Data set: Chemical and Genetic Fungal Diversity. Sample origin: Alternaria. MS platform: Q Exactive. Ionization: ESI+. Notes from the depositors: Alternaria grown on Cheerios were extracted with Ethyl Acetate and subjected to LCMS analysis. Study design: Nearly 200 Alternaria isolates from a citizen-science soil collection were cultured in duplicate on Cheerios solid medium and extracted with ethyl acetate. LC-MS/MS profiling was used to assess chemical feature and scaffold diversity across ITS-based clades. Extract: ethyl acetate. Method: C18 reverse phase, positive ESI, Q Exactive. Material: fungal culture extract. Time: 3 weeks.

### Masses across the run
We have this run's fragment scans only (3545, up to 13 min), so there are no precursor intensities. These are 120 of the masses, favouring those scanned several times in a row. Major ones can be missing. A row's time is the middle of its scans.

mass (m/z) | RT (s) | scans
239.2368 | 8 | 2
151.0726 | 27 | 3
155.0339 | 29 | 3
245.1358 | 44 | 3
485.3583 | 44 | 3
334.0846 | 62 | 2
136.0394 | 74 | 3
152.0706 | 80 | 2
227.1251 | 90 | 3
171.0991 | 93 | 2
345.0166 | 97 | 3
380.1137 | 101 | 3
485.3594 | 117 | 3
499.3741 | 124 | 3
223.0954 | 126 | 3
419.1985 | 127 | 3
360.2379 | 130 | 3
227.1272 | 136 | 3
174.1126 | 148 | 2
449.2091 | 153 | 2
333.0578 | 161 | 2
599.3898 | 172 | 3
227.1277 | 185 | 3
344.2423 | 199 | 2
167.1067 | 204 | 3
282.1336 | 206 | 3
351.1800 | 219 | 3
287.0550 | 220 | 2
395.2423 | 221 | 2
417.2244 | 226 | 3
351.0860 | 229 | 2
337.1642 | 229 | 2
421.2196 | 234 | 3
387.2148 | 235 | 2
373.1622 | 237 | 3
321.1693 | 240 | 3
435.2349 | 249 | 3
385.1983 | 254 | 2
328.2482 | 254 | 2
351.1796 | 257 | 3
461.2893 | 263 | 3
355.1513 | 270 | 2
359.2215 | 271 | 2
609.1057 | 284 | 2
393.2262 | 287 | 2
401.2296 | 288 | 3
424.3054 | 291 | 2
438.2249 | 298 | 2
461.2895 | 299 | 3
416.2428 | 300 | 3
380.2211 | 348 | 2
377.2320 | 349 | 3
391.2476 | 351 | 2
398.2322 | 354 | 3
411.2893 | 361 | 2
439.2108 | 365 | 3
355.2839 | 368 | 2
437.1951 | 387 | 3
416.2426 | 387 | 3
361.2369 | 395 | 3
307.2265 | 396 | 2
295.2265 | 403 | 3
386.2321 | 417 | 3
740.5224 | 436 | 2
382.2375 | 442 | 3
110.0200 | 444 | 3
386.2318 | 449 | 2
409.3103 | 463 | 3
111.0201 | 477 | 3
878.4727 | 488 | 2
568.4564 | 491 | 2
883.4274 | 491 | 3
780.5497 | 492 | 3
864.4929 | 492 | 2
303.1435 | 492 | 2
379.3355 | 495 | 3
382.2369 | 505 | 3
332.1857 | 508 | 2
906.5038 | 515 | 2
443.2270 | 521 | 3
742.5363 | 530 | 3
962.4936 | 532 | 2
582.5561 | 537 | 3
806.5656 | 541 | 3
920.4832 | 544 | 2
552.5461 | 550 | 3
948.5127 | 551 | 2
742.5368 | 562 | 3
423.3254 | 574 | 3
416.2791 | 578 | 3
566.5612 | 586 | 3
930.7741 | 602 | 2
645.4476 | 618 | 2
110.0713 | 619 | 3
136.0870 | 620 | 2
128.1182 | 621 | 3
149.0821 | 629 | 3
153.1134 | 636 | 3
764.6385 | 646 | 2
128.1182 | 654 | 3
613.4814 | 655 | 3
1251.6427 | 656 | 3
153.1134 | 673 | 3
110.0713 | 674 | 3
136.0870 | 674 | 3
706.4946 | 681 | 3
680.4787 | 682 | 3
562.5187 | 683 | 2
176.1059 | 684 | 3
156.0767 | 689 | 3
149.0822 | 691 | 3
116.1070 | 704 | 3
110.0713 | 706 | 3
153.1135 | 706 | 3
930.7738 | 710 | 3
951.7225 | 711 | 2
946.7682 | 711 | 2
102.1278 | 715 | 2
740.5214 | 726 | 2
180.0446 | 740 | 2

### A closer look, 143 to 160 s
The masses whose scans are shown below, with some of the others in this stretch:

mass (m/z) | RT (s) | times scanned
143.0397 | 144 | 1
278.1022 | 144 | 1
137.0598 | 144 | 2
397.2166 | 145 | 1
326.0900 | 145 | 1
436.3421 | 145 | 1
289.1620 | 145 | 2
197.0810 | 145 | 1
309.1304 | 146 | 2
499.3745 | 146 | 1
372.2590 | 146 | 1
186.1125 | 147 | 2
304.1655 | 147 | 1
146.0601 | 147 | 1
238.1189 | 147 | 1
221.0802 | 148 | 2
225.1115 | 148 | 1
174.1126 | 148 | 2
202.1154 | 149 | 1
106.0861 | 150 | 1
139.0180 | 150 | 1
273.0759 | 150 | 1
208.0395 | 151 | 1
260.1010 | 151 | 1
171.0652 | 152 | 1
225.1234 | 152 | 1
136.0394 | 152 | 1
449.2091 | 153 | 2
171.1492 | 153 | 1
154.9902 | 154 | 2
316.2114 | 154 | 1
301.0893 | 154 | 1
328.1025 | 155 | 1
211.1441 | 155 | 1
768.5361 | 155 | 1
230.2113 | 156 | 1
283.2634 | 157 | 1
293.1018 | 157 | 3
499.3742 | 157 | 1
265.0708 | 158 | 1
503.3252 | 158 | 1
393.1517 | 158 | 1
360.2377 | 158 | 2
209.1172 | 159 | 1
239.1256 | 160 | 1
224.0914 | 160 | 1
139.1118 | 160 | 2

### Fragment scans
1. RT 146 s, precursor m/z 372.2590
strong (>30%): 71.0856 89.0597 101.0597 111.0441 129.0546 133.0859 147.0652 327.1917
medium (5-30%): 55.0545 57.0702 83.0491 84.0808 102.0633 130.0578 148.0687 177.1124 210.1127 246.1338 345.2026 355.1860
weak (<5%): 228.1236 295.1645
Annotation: Likely formula C16H34O8 ([M+NH4]+, ion C16H38NO8+). A better scan would help confirm this.
Candidates for C16H34O8 [M+NH4]+, with the chance of each: CCOCCOCCOCCOCCOCCOCCOCCO, p=0.16; not listed, p=0.84
Peak assignments: 55.0545: C4H7+; 57.0702: C4H9+; 71.0856: C5H11+; 83.0491: C5H7O+; 89.0597: C4H9O2+; 101.0597: C5H9O2+; 111.0441: C6H7O2+; 129.0546: C6H9O3+; 133.0859: C6H13O3+; 147.0652: C6H11O4+; 177.1124: C8H17O4+

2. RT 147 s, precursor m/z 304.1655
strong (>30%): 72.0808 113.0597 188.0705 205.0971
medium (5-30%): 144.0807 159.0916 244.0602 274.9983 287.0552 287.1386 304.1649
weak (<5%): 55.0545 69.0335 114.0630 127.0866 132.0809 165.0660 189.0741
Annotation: [M+H]+ of C16H21N3O3; probably Val-trp, CC(C)C(N)C(=O)NC(Cc1c[nH]c2ccccc12)C(=O)O or a near isomer.
Peak assignments: 72.0808: C4H10N+; 113.0597: C6H9O2+; 144.0807: C10H10N+; 159.0916: C10H11N2+; 165.0660: C8H9N2O2+; 188.0705: C11H10NO2+; 205.0971: C11H13N2O2+; 287.1386: C16H19N2O3+; 304.1649: precursor

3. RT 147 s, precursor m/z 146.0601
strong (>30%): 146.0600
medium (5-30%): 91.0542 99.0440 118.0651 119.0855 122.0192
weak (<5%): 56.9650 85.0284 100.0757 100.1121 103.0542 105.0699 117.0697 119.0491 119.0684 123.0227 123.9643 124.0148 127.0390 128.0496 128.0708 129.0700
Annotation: Ion formula probably C9H8NO+.

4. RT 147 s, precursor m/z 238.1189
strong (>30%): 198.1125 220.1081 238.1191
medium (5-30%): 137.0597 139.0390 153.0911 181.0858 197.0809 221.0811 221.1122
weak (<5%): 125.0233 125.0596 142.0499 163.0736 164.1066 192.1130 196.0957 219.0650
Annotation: Ion formula probably C11H16N3O3+. A better scan would help confirm this.
Peak assignments: 125.0233: C6H5O3+; 137.0597: C8H9O2+; 139.0390: C7H7O3+; 142.0499: C6H8NO3+; 153.0911: C9H13O2+; 164.1066: C10H14NO+; 181.0858: C10H13O3+; 198.1125: C10H16NO3+; 220.1081: C11H14N3O2+; 238.1191: precursor

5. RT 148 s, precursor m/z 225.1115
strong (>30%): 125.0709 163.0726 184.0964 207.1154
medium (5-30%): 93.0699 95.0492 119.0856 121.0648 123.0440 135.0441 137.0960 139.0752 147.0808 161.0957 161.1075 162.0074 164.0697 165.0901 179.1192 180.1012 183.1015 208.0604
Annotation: Ion formula C12H17O4+; adduct and structure open. A better scan would help confirm this. Much of the strong signal is not assigned to this ion.

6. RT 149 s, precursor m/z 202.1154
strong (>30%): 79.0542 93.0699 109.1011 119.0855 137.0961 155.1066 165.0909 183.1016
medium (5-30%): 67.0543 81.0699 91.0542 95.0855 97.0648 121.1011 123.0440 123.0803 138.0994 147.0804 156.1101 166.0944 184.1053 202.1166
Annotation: Likely formula C10H16O4 ([M+H]+, ion C10H17O4+). What was isolated is the M+1 isotope of that ion.

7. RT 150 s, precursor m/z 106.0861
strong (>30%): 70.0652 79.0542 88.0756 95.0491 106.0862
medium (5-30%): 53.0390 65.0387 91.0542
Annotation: Ion formula C4H12NO2+; adduct and structure open.

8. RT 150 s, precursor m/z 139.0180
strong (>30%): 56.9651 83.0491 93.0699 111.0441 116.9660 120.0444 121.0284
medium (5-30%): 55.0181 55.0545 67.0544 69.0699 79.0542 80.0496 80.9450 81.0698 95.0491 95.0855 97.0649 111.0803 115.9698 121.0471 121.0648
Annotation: Not annotated.

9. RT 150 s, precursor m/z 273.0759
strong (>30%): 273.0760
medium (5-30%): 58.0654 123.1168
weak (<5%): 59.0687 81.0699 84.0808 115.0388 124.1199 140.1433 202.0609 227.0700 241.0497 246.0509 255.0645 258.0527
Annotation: Ion formula probably C15H13O5+.

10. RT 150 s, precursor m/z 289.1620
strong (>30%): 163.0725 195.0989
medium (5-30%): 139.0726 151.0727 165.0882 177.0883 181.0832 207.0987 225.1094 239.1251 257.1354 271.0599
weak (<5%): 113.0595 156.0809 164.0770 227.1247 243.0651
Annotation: Ion formula probably C10H21N6O4+.

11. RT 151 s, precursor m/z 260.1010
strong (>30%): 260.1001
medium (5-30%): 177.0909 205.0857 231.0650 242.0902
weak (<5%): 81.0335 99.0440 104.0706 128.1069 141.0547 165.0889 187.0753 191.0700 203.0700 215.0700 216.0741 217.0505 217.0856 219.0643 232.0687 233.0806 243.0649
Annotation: Ion formula probably C11H15N3NaO3+. This ion alone may not settle the call.
Peak assignments: 81.0335: C5H5O+; 99.0440: C5H7O2+; 104.0706: C4H10NO2+; 128.1069: C7H14NO+; 141.0547: C7H9O3+; 165.0889: C8H14NaO2+; 216.0741: C9H11N3NaO2+; 242.0902: C11H13N3NaO2+; 260.1001: precursor

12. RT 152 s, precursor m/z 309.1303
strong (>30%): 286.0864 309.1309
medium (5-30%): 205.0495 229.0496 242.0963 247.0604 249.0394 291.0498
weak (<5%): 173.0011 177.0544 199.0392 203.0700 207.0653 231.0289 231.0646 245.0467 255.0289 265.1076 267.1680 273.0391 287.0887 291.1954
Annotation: Ion formula C14H22NaO6+; adduct and structure open. A better scan would help confirm this.

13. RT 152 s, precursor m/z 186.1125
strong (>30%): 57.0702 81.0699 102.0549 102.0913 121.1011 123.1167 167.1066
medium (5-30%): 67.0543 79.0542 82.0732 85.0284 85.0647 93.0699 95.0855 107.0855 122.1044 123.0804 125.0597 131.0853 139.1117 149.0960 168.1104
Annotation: Likely formula C9H15NO3 ([M+H]+, ion C9H16NO3+). A better scan would help confirm this.
Candidates for C9H15NO3 [M+H]+, with the chance of each: CC(=O)CC(=O)NC(=O)CC(C)C (in silico), p=0.06; 2-methyl-N-(3-oxobutanoyl)butanamide, CCC(C)C(=O)NC(=O)CC(C)=O, p=0.05; N-(3-oxobutanoyl)pentanamide, CCCCC(=O)NC(=O)CC(C)=O, p=0.04; not listed, p=0.85
Peak assignments: 57.0702: C4H9+; 67.0543: C5H7+; 79.0542: C6H7+; 81.0699: C6H9+; 85.0284: C4H5O2+; 85.0647: C5H9O+; 93.0699: C7H9+; 95.0855: C7H11+; 102.0549: C4H8NO2+; 102.0913: C5H12NO+; 107.0855: C8H11+; 123.0804: C8H11O+; 125.0597: C7H9O2+

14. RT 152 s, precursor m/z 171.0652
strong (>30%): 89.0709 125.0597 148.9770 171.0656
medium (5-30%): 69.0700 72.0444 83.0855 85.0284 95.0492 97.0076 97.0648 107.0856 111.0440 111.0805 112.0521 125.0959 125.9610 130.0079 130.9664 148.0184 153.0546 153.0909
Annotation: Likely formula C8H10O4 ([M+H]+, ion C8H11O4+).

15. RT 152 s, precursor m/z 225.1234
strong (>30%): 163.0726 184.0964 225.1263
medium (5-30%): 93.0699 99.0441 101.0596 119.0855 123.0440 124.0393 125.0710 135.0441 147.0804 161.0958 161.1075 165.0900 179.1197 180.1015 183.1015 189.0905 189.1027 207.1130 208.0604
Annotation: Neutral losses: H2O to 207.1130, 2 H2O to 189.1027, CH3NO to 180.1015, CH2O2 + H2O to 161.1075. Small ions: 161.1075 C10H13N2+, 125.0710 C6H9N2O+, 124.0393 C6H6NO2+, 123.0440 C7H7O2+, 119.0855 C9H11+, 101.0596 C5H9O2+, 99.0441 C5H7O2+, 93.0699 C7H9+.

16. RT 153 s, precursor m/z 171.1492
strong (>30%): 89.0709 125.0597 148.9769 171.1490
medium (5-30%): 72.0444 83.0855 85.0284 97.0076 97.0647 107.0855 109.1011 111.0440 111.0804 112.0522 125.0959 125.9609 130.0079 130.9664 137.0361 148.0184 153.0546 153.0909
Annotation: Ion formula probably C9H19N2O+. Much of the strong signal is not assigned to this ion.

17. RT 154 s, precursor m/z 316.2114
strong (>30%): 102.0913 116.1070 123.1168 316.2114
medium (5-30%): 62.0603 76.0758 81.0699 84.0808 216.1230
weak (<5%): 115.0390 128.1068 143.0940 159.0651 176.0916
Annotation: Tentatively COC(=O)CCC(=O)OCCN1C(C)(C)CC(O)CC1(C)C or a related isomer (C16H29NO5, [M+H]+).
Candidates for C16H29NO5 [M+H]+, with the chance of each: COC(=O)CCC(=O)OCCN1C(C)(C)CC(O)CC1(C)C, p=0.21; C=C(CC(=O)OC)OOCCN1C(C)(C)CC(O)CC1(C)C, p=0.06; COC(=O)CCC(=O)OCCN1C(C)(C)CCC(O)C1(C)C, p=0.05; COC(=O)CCC(=O)OC1CC(C)(C)N(CCO)C(C)(C)C1 (in silico), p=0.03; not listed, p=0.65
Peak assignments: 62.0603: C2H8NO+; 76.0758: C3H10NO+; 81.0699: C6H9+; 84.0808: C5H10N+; 102.0913: C5H12NO+; 115.0390: C5H7O3+; 116.1070: C6H14NO+; 123.1168: C9H15+; 176.0916: C7H14NO4+; 216.1230: C10H18NO4+; 316.2114: precursor

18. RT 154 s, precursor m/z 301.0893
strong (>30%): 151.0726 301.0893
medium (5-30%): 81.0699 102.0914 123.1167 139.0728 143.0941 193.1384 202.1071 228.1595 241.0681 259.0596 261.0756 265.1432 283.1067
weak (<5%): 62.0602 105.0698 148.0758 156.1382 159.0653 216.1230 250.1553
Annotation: Ion formula probably C11H18NaO8+.

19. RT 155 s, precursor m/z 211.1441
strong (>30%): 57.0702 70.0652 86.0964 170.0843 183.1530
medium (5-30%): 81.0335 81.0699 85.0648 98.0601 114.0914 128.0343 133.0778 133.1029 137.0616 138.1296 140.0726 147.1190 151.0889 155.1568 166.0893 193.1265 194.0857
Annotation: Small ions: 114.0914 C6H12NO+, 98.0601 C5H8NO+, 86.0964 C5H12N+, 85.0648 C5H9O+, 81.0699 C6H9+, 81.0335 C5H5O+, 70.0652 C4H8N+, 57.0702 C4H9+. Possible markers: 86.0964 (leucine or isoleucine immonium), 70.0652 (proline immonium). Candidate ion formulas, none certain: C11H19N2O2+, score 0.13. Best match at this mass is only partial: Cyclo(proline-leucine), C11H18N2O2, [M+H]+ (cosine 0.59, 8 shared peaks).

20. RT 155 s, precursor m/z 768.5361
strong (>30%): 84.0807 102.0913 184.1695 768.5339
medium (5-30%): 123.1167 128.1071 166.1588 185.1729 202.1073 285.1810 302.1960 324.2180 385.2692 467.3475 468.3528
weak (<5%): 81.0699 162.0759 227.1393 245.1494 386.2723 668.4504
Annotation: Small ions: 166.1588 C11H20N+, 128.1071 C7H14NO+, 123.1167 C9H15+, 102.0913 C5H12NO+, 84.0807 C5H10N+. Possible markers: 84.0807 (lysine or pipecolate immonium).

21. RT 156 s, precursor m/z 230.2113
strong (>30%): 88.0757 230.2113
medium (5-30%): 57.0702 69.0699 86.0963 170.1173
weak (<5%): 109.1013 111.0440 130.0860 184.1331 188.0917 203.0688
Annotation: Ion formula C13H28NO2+; adduct and structure open.
Peak assignments: 57.0702: C4H9+; 69.0699: C5H9+; 230.2113: precursor

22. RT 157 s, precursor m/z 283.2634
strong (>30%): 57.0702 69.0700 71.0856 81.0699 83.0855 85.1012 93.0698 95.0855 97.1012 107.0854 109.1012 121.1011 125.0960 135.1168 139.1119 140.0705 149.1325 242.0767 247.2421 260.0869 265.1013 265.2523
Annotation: Neutral losses: H2O to 265.2523, 2 H2O to 247.2421. Small ions: 139.1119 C9H15O+, 125.0960 C8H13O+, 109.1012 C8H13+, 97.1012 C7H13+, 95.0855 C7H11+, 85.1012 C6H13+, 83.0855 C6H11+, 81.0699 C6H9+, 71.0856 C5H11+, 69.0700 C5H9+, 57.0702 C4H9+.

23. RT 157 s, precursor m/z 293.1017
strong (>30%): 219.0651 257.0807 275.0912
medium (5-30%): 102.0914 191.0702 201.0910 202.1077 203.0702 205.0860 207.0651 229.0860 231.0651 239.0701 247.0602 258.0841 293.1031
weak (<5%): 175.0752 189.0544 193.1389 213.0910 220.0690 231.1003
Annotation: [M+H]+ of C15H16O6; probably Altenuene, COc1cc(O)c2c(c1)C1=CC(O)C(O)CC1(C)OC2=O or a near isomer.
Candidates for C15H16O6 [M+H]+, with the chance of each: Altenuene, COc1cc(O)c2c(c1)C1=CC(O)C(O)CC1(C)OC2=O, p=0.48; COc1cc(O)c2c(c1)C1=C(C)CC(O)C(O)C1OC2=O, p=0.06; not listed, p=0.46
Peak assignments: 191.0702: C11H11O3+; 201.0910: C13H13O2+; 203.0702: C12H11O3+; 205.0860: C12H13O3+; 207.0651: C11H11O4+; 213.0910: C14H13O2+; 219.0651: C12H11O4+; 229.0860: C14H13O3+; 231.0651: C13H11O4+; 239.0701: C15H11O3+; 247.0602: C13H11O5+; 257.0807: C15H13O4+; 275.0912: C15H15O5+; 293.1031: precursor

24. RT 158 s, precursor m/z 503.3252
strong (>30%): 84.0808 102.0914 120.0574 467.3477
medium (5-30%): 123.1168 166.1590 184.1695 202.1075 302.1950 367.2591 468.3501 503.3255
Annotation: Neutral losses: HCl to 467.3477. Small ions: 166.1590 C11H20N+, 123.1168 C9H15+, 102.0914 C5H12NO+, 84.0808 C5H10N+. Possible markers: 84.0808 (lysine or pipecolate immonium).

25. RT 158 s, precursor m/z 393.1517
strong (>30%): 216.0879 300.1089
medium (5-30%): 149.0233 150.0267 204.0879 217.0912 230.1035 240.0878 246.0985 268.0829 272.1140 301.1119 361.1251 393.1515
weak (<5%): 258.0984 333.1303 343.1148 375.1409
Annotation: [M+H]+ of C16H20N6O6; best candidate, uncertain: COC(=O)NC(C(=O)OC)C(O)Cc1c(C)nc2n(C)c3nc[nH]c3c(=O)n12.
Candidates for C16H20N6O6 [M+H]+, with the chance of each: COC(=O)NC(C(=O)OC)C(O)Cc1c(C)nc2n(C)c3nc[nH]c3c(=O)n12, p=0.67; COC(=O)NC(CC(O)c1c(C)nc2n(C)c3nc[nH]c3c(=O)n12)C(=O)OC (in silico), p=0.03; not listed, p=0.30
Peak assignments: 149.0233: C8H5O3+; 204.0879: C9H10N5O+; 216.0879: C10H10N5O+; 230.1035: C11H12N5O+; 240.0878: C12H10N5O+; 246.0985: C11H12N5O2+; 258.0984: C12H12N5O2+; 268.0829: C13H10N5O2+; 272.1140: C13H14N5O2+; 300.1089: C14H14N5O3+; 361.1251: C15H17N6O5+; 375.1409: C16H19N6O5+; 393.1515: precursor

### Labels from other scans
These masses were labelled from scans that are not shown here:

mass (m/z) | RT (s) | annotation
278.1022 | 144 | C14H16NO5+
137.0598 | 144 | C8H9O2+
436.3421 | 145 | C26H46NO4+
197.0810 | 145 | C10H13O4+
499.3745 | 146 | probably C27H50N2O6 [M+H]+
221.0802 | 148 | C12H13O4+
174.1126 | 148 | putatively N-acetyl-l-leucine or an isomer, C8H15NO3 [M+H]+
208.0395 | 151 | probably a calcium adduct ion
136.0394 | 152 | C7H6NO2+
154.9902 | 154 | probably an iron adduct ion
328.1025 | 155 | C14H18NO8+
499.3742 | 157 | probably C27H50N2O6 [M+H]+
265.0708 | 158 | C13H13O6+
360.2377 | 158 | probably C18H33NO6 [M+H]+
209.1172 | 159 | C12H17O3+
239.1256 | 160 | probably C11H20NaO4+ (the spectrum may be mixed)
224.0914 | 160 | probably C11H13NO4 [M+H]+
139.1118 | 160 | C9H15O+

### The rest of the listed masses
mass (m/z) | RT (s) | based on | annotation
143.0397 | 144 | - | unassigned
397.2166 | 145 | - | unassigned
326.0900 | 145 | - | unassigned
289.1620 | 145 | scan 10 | tentatively C10H21N6O4+
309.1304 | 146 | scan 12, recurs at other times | probably C14H22NaO6+ (perhaps background, or a peak's tail)
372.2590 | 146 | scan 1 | probably C16H34O8 [M+NH4]+
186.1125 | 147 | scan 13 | probably C9H15NO3 [M+H]+
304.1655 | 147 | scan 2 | likely Val-trp or an isomer, C16H21N3O3 [M+H]+
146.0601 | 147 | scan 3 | tentatively C9H8NO+
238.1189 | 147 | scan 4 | tentatively C11H16N3O3+
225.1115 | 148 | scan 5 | probably C12H17O4+ (the spectrum may be mixed)
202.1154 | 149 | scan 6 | perhaps an isotope peak of C10H17O4+
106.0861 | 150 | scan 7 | probably C4H12NO2+
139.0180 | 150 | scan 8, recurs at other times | unassigned (perhaps background, or a peak's tail)
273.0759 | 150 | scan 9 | tentatively C15H13O5+
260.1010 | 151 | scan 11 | tentatively C11H15N3NaO3+
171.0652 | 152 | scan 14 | probably C8H10O4 [M+H]+
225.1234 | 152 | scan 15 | unassigned
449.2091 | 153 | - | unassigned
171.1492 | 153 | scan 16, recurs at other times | tentatively C9H19N2O+ (the spectrum may be mixed) (perhaps background, or a peak's tail)
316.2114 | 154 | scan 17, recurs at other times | tentatively COC(=O)CCC(=O)OCCN1C(C)(C)CC(O)CC1(C)C or an isomer, C16H29NO5 [M+H]+, usually a lab contaminant (perhaps background, or a peak's tail)
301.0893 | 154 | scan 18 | tentatively C11H18NaO8+
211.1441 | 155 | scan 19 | unassigned
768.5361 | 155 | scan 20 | unassigned
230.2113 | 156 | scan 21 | C13H28NO2+
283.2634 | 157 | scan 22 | unassigned
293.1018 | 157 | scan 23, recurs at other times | likely Altenuene or an isomer, C15H16O6 [M+H]+ (perhaps background, or a peak's tail)
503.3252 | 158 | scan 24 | unassigned
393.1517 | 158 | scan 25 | tentatively COC(=O)NC(C(=O)OC)C(O)Cc1c(C)nc2n(C)c3nc[nH]c3c(=O)n12, C16H20N6O6 [M+H]+